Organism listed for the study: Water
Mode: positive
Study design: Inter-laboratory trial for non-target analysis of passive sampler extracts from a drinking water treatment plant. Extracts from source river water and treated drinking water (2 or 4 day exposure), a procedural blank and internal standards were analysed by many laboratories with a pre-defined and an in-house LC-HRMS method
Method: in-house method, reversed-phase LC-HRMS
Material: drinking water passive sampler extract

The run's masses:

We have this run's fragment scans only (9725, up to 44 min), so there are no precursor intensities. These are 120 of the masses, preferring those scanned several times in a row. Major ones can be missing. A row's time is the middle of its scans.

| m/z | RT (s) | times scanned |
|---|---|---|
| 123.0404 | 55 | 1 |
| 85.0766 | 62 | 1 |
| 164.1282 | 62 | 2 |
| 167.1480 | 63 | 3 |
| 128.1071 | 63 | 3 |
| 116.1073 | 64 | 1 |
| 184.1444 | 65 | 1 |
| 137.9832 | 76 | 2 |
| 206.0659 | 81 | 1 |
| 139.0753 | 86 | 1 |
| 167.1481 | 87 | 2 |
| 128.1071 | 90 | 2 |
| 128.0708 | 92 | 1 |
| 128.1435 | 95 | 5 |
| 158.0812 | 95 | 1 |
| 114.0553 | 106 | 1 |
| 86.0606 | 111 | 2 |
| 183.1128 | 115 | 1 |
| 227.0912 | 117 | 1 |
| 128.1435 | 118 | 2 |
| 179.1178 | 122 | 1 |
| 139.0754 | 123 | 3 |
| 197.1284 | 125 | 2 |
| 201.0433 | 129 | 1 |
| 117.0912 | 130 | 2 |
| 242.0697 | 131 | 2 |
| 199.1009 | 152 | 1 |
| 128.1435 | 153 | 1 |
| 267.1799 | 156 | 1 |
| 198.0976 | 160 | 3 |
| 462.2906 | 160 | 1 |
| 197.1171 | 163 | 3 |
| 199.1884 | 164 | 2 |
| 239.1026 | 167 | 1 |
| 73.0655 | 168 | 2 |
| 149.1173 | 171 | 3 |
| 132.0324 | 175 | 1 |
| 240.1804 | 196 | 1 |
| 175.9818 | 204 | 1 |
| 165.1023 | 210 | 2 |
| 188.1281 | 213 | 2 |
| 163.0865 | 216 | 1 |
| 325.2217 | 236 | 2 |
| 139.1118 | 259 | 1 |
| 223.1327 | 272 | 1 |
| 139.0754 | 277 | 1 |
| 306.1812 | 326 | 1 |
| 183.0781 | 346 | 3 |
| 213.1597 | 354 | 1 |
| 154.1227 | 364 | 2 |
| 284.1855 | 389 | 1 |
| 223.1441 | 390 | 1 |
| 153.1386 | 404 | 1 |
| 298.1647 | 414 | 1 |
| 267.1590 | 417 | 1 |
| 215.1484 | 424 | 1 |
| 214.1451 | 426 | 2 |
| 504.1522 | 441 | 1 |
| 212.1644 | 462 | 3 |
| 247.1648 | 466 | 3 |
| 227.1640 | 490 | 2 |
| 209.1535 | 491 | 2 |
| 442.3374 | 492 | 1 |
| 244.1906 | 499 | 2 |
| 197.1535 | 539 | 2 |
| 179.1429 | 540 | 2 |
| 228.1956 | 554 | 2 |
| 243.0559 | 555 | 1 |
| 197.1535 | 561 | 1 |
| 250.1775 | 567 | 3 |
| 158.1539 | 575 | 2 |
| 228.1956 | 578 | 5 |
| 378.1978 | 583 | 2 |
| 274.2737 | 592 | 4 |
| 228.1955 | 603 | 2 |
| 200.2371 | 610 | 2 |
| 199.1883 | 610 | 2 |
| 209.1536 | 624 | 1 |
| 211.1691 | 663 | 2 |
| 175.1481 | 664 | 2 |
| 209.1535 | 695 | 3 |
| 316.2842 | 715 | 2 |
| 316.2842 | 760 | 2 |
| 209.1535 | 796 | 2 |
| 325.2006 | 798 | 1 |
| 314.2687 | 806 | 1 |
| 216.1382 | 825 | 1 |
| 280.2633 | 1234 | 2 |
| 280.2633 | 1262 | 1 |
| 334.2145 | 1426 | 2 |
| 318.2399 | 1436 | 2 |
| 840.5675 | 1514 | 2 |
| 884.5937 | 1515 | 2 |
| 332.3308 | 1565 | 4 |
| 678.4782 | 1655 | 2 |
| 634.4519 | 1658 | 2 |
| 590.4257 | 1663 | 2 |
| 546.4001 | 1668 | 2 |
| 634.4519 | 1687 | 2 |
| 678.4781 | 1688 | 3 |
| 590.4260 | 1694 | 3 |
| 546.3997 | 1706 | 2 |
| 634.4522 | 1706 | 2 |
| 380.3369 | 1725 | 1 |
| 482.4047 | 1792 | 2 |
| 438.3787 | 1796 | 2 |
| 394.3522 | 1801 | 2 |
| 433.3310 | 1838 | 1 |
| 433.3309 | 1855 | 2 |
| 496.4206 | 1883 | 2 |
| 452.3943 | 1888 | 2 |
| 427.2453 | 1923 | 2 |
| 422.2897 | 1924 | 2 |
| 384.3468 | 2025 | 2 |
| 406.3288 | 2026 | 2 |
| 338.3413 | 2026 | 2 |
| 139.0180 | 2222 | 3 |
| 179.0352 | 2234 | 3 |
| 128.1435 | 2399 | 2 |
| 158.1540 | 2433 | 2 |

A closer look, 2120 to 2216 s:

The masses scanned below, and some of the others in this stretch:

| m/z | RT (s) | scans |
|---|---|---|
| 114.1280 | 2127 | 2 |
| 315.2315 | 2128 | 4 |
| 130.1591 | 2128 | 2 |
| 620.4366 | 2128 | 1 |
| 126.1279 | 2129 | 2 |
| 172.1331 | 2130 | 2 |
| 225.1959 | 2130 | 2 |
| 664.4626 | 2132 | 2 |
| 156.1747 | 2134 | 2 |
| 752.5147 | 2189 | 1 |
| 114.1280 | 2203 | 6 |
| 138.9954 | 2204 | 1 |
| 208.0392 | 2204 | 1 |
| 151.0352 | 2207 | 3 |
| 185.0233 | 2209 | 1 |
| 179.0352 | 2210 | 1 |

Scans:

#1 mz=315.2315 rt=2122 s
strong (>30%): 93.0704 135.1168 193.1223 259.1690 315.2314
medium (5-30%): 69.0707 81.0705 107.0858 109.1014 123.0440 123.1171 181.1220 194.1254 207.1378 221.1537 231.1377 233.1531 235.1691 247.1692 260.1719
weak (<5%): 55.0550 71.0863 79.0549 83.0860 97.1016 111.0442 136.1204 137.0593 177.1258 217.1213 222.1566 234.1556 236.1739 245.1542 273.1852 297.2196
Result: Ion C21H31O2+, likely [M+H]+ of C21H30O2; structure open.
Candidates for C21H30O2 [M+H]+, with the chance of each: delta9-Tetrahydrocannabinol, CCCCCc1cc(O)c2c(c1)OC(C)(C)C1CCC(C)=CC21 21%; Cannabidiol, C=C(C)C1CCC(C)=CC1c1c(O)cc(CCCCC)cc1O 19%; Isotetrahydrocannabinol, C=C(C)C1CCC2(C)CC1c1c(O)cc(CCCCC)cc1O2 4%; C=C(C)C1CCC=C(C)C1c1c(O)cc(CCCCC)cc1O 4%; CC=CC1CCC(C)=CC1c1c(O)cc(CCCCC)cc1O 4%; not listed 48%
Peak formulas, by exact mass: m/z 69.0707 C5H9+; m/z 81.0705 C6H9+; m/z 93.0704 C7H9+; m/z 107.0858 C8H11+; m/z 109.1014 C8H13+; m/z 123.0440 C7H7O2+; m/z 123.1171 C9H15+; m/z 135.1168 C10H15+; m/z 181.1220 C11H17O2+; m/z 193.1223 C12H17O2+; m/z 207.1378 C13H19O2+; m/z 221.1537 C14H21O2+ (loss of C7H10); m/z 231.1377 C15H19O2+ (loss of C6H12); m/z 233.1531 C15H21O2+ (loss of C6H10); m/z 235.1691 C15H23O2+ (loss of C6H8); m/z 247.1692 C16H23O2+ (loss of C5H8); m/z 259.1690 C17H23O2+ (loss of C4H8); m/z 273.1852 C18H25O2+ (loss of C3H6); m/z 315.2314 precursor

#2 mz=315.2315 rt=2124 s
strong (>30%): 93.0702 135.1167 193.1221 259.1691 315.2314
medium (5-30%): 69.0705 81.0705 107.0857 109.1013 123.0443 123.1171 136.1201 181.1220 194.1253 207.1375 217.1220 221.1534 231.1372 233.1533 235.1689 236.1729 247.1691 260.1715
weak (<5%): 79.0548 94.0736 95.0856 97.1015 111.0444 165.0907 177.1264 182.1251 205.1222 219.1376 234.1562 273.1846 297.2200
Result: Ion C21H31O2+, likely [M+H]+ of C21H30O2; structure open.
Candidates for C21H30O2 [M+H]+, with the chance of each: delta9-Tetrahydrocannabinol, CCCCCc1cc(O)c2c(c1)OC(C)(C)C1CCC(C)=CC21 21%; Cannabidiol, C=C(C)C1CCC(C)=CC1c1c(O)cc(CCCCC)cc1O 19%; Isotetrahydrocannabinol, C=C(C)C1CCC2(C)CC1c1c(O)cc(CCCCC)cc1O2 4%; C=C(C)C1CCC=C(C)C1c1c(O)cc(CCCCC)cc1O 4%; CC=CC1CCC(C)=CC1c1c(O)cc(CCCCC)cc1O 4%; not listed 48%
Peak formulas, by exact mass: m/z 69.0705 C5H9+; m/z 81.0705 C6H9+; m/z 93.0702 C7H9+; m/z 107.0857 C8H11+; m/z 109.1013 C8H13+; m/z 111.0444 C6H7O2+; m/z 123.0443 C7H7O2+; m/z 123.1171 C9H15+; m/z 135.1167 C10H15+; m/z 181.1220 C11H17O2+; m/z 193.1221 C12H17O2+; m/z 207.1375 C13H19O2+; m/z 217.1220 C14H17O2+ (loss of C7H14); m/z 221.1534 C14H21O2+ (loss of C7H10); m/z 231.1372 C15H19O2+ (loss of C6H12); m/z 233.1533 C15H21O2+ (loss of C6H10); m/z 235.1689 C15H23O2+ (loss of C6H8); m/z 247.1691 C16H23O2+ (loss of C5H8); m/z 259.1691 C17H23O2+ (loss of C4H8); m/z 315.2314 precursor

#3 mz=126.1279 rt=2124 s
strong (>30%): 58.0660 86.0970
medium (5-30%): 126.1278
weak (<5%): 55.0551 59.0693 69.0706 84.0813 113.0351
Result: Composition C8H16N+; not identified further. May be an in-source fragment.
Peak formulas, by exact mass: m/z 58.0660 C3H8N+ (loss of C5H8); m/z 86.0970 C5H12N+ (loss of C3H4); m/z 126.1278 precursor

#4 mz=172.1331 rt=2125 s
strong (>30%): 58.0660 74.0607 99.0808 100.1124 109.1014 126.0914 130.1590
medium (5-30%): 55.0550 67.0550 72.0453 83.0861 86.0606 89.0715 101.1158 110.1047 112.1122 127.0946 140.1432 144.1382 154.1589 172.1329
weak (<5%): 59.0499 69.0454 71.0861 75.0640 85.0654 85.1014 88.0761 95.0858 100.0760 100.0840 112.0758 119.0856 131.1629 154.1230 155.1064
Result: Composition C9H18NO2+; not identified further.
Peak formulas, by exact mass: m/z 55.0550 C4H7+; m/z 67.0550 C5H7+; m/z 83.0861 C6H11+ (loss of C3H7NO2); m/z 99.0808 C6H11O+ (loss of C3H7NO); m/z 109.1014 C8H13+ (loss of CH5NO2); m/z 172.1329 precursor

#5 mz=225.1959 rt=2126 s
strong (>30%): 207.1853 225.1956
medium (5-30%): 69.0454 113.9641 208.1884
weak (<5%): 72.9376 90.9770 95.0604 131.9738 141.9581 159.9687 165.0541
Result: Ion C13H25N2O+, likely [M+H]+ of C13H24N2O; structure open.
Candidates for C13H24N2O [M+H]+, with the chance of each: 1-(1H-imidazol-2-yl)decan-1-ol, CCCCCCCCCC(O)c1ncc[nH]1 36%; 1-(1H-imidazol-2-yl)decan-2-ol, CCCCCCCCC(O)Cc1ncc[nH]1 12%; CCCCCCCCCC(O)c1cnc[nH]1 (in silico) 4%; not listed 48%
Peak formulas, by exact mass: m/z 69.0454 C3H5N2+; m/z 95.0604 C5H7N2+; m/z 207.1853 C13H23N2+ (loss of H2O); m/z 225.1956 precursor

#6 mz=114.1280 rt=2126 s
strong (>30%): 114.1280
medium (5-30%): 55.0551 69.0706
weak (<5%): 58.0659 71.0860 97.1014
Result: Composition C7H16N+; not identified further.
Peak formulas, by exact mass: m/z 55.0551 C4H7+ (loss of C3H9N); m/z 58.0659 C3H8N+ (loss of C4H8); m/z 69.0706 C5H9+ (loss of C2H7N); m/z 71.0860 C5H11+ (loss of C2H5N); m/z 97.1014 C7H13+ (loss of NH3); m/z 114.1280 precursor

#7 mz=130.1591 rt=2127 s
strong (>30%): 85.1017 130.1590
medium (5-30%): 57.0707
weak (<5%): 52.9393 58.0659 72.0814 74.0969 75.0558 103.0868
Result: Composition C8H20N+; not identified further.
Peak formulas, by exact mass: m/z 57.0707 C4H9+ (loss of C4H11N); m/z 58.0659 C3H8N+ (loss of C5H12); m/z 72.0814 C4H10N+ (loss of C4H10); m/z 74.0969 C4H12N+ (loss of C4H8); m/z 85.1017 C6H13+ (loss of C2H7N); m/z 130.1590 precursor

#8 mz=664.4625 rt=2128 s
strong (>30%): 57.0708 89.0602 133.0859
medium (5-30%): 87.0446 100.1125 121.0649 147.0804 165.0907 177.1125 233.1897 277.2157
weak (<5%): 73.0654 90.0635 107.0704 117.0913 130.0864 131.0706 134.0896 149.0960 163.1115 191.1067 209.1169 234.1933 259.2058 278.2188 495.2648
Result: Ion C34H66NO11+, likely [M+NH4]+ of C34H62O11; structure open.
Candidates for C34H62O11 [M+NH4]+, with the chance of each: Oxtoxynol-10, CC(C)(C)CC(C)(C)c1ccc(OCCOCCOCCOCCOCCOCCOCCOCCOCCOCCO)cc1 48%; CCCCCCCCc1ccc(OCCOCCOCCOCCOCCOCCOCCOCCOCCOCCO)cc1 10%; not listed 42%
Peak formulas, by exact mass: m/z 57.0708 C4H9+; m/z 87.0446 C4H7O2+; m/z 89.0602 C4H9O2+; m/z 121.0649 C8H9O+; m/z 131.0706 C6H11O3+; m/z 133.0859 C6H13O3+; m/z 147.0804 C10H11O+; m/z 165.0907 C10H13O2+; m/z 177.1125 C8H17O4+; m/z 233.1897 C16H25O+; m/z 277.2157 C18H29O2+

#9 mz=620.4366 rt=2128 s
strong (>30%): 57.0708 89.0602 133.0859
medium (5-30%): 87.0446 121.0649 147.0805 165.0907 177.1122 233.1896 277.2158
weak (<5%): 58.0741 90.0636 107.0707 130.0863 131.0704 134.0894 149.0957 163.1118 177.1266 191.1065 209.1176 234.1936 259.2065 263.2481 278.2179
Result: Ion C32H62NO10+, likely [M+NH4]+ of C32H58O10; structure open.
Candidates for C32H58O10 [M+NH4]+, with the chance of each: Igepal CA, CC(C)(C)CC(C)(C)c1ccc(OCCOCCOCCOCCOCCOCCOCCOCCOCCO)cc1 48%; CCCCCCCCc1ccc(OCCOCCOCCOCCOCCOCCOCCOCCOCCO)cc1 10%; not listed 42%
Peak formulas, by exact mass: m/z 57.0708 C4H9+; m/z 87.0446 C4H7O2+; m/z 89.0602 C4H9O2+; m/z 121.0649 C8H9O+; m/z 131.0704 C6H11O3+; m/z 133.0859 C6H13O3+; m/z 147.0805 C10H11O+; m/z 149.0957 C10H13O+; m/z 165.0907 C10H13O2+; m/z 177.1122 C8H17O4+; m/z 233.1896 C16H25O+; m/z 277.2158 C18H29O2+

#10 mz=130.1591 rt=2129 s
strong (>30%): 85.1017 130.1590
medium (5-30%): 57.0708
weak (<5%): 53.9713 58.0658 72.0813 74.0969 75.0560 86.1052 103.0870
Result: Composition C8H20N+; not identified further.
Peak formulas, by exact mass: m/z 57.0708 C4H9+ (loss of C4H11N); m/z 58.0658 C3H8N+ (loss of C5H12); m/z 72.0813 C4H10N+ (loss of C4H10); m/z 85.1017 C6H13+ (loss of C2H7N); m/z 130.1590 precursor

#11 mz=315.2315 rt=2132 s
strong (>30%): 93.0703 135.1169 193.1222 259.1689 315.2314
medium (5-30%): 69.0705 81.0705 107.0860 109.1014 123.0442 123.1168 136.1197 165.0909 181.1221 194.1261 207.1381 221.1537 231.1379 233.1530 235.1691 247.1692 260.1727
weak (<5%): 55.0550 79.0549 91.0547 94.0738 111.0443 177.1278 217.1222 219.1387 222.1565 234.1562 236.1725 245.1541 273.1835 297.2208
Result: Ion C21H31O2+, likely [M+H]+ of C21H30O2; structure open.
Candidates for C21H30O2 [M+H]+, with the chance of each: delta9-Tetrahydrocannabinol, CCCCCc1cc(O)c2c(c1)OC(C)(C)C1CCC(C)=CC21 21%; Cannabidiol, C=C(C)C1CCC(C)=CC1c1c(O)cc(CCCCC)cc1O 19%; Isotetrahydrocannabinol, C=C(C)C1CCC2(C)CC1c1c(O)cc(CCCCC)cc1O2 4%; C=C(C)C1CCC=C(C)C1c1c(O)cc(CCCCC)cc1O 4%; CC=CC1CCC(C)=CC1c1c(O)cc(CCCCC)cc1O 4%; not listed 48%
Peak formulas, by exact mass: m/z 69.0705 C5H9+; m/z 81.0705 C6H9+; m/z 93.0703 C7H9+; m/z 107.0860 C8H11+; m/z 109.1014 C8H13+; m/z 123.0442 C7H7O2+; m/z 123.1168 C9H15+; m/z 135.1169 C10H15+; m/z 165.0909 C10H13O2+; m/z 181.1221 C11H17O2+; m/z 193.1222 C12H17O2+; m/z 207.1381 C13H19O2+; m/z 221.1537 C14H21O2+ (loss of C7H10); m/z 231.1379 C15H19O2+ (loss of C6H12); m/z 233.1530 C15H21O2+ (loss of C6H10); m/z 235.1691 C15H23O2+ (loss of C6H8); m/z 247.1692 C16H23O2+ (loss of C5H8); m/z 259.1689 C17H23O2+ (loss of C4H8); m/z 315.2314 precursor

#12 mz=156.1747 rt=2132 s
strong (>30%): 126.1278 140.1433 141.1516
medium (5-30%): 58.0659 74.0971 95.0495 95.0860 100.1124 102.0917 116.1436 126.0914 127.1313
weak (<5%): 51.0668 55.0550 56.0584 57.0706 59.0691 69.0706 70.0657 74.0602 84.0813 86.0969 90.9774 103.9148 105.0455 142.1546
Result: Composition C10H22N+; not identified further.
Peak formulas, by exact mass: m/z 58.0659 C3H8N+ (loss of C7H14); m/z 74.0971 C4H12N+ (loss of C6H10); m/z 100.1124 C6H14N+ (loss of C4H8); m/z 116.1436 C7H18N+ (loss of C3H4); m/z 126.1278 C8H16N+ (loss of C2H6); m/z 140.1433 C9H18N+ (loss of CH4)

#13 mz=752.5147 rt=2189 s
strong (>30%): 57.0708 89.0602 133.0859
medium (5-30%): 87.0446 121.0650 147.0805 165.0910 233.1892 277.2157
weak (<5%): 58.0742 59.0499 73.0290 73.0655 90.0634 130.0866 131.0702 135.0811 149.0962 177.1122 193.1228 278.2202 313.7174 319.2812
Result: Likely CC(C)(C)CC(C)(C)c1ccc(OCCOCCOCCOCCOCCOCCOCCOCCOCCOCCOCCOCCO)cc1 (C38H70O13, [M+NH4]+). Class: Benzene and substituted derivatives.
Candidates for C38H70O13 [M+NH4]+, with the chance of each: CC(C)(C)CC(C)(C)c1ccc(OCCOCCOCCOCCOCCOCCOCCOCCOCCOCCOCCOCCO)cc1 75%; CCCCCCCCc1ccc(OCCOCCOCCOCCOCCOCCOCCOCCOCCOCCOCCOCCO)cc1 4%; not listed 21%
Peak formulas, by exact mass: m/z 57.0708 C4H9+; m/z 87.0446 C4H7O2+; m/z 89.0602 C4H9O2+; m/z 121.0650 C8H9O+; m/z 133.0859 C6H13O3+; m/z 147.0805 C10H11O+; m/z 165.0910 C10H13O2+; m/z 177.1122 C8H17O4+; m/z 233.1892 C16H25O+; m/z 277.2157 C18H29O2+

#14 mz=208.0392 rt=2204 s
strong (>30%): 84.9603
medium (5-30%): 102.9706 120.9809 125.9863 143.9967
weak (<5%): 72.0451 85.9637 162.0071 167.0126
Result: Likely calcium adduct ion: CaC7H10N3O2+.

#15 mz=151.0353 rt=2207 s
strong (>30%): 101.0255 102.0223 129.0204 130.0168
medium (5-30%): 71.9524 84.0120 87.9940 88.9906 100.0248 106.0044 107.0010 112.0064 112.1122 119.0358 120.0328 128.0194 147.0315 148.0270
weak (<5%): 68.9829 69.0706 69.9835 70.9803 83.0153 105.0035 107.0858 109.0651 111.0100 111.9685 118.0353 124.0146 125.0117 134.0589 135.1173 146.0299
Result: Likely magnesium adduct ion: MgC5H7N2O2+. This scan alone may not settle the call.

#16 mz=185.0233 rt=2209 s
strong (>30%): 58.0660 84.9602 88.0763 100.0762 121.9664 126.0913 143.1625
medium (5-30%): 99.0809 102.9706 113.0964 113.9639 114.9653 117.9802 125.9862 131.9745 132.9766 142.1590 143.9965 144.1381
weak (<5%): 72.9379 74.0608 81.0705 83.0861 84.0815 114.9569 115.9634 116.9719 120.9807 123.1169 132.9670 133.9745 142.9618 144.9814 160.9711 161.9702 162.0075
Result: Not annotated.

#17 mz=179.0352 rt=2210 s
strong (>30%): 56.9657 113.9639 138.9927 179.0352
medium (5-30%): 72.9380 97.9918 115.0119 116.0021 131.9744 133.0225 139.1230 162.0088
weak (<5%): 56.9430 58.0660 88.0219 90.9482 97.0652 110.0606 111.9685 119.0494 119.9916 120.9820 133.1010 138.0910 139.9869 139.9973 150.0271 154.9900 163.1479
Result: Likely iron adduct ion: FeC3H13N3O2+. This scan alone may not settle the call.

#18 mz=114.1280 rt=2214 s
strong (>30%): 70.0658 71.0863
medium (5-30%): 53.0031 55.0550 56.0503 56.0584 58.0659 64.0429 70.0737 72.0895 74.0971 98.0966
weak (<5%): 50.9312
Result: Best ion formula, uncertain: C7H16N+.
Peak formulas, by exact mass: m/z 55.0550 C4H7+ (loss of C3H9N); m/z 56.0503 C3H6N+ (loss of C4H10); m/z 58.0659 C3H8N+ (loss of C4H8); m/z 70.0658 C4H8N+ (loss of C3H8); m/z 71.0863 C5H11+ (loss of C2H5N); m/z 74.0971 C4H12N+ (loss of C3H4); m/z 98.0966 C6H12N+ (loss of CH4)

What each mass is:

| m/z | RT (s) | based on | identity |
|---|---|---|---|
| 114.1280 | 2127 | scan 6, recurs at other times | C7H16N+ (perhaps background, or a peak's tail) |
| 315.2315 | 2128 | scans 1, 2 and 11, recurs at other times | probably C21H30O2 [M+H]+ (perhaps background, or a peak's tail) |
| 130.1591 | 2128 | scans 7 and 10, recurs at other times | C8H20N+ (perhaps background, or a peak's tail) |
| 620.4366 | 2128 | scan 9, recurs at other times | probably C32H58O10 [M+NH4]+ (perhaps background, or a peak's tail) |
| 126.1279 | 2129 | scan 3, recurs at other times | probably C8H16N+ (perhaps background, or a peak's tail) |
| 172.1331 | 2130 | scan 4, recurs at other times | C9H18NO2+ (perhaps background, or a peak's tail) |
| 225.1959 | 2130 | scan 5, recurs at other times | probably C13H24N2O [M+H]+ (perhaps background, or a peak's tail) |
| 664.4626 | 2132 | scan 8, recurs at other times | probably C34H62O11 [M+NH4]+ (perhaps background, or a peak's tail) |
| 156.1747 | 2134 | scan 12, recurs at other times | C10H22N+ (perhaps background, or a peak's tail) |
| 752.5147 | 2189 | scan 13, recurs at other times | likely CC(C)(C)CC(C)(C)c1ccc(OCCOCCOCCOCCOCCOCCOCCOCCOCCOCCOCCOCCO)cc1, C38H70O13 [M+NH4]+, usually a lab contaminant (perhaps background, or a peak's tail) |
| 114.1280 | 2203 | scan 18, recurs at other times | tentatively C7H16N+ (perhaps background, or a peak's tail) |
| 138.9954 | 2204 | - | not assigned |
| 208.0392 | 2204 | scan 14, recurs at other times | probably a calcium adduct ion (perhaps background, or a peak's tail) |
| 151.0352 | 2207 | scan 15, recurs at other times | probably a magnesium adduct ion (perhaps background, or a peak's tail) |
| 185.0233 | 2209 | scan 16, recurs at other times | not assigned (perhaps background, or a peak's tail) |
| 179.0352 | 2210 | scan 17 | probably an iron adduct ion |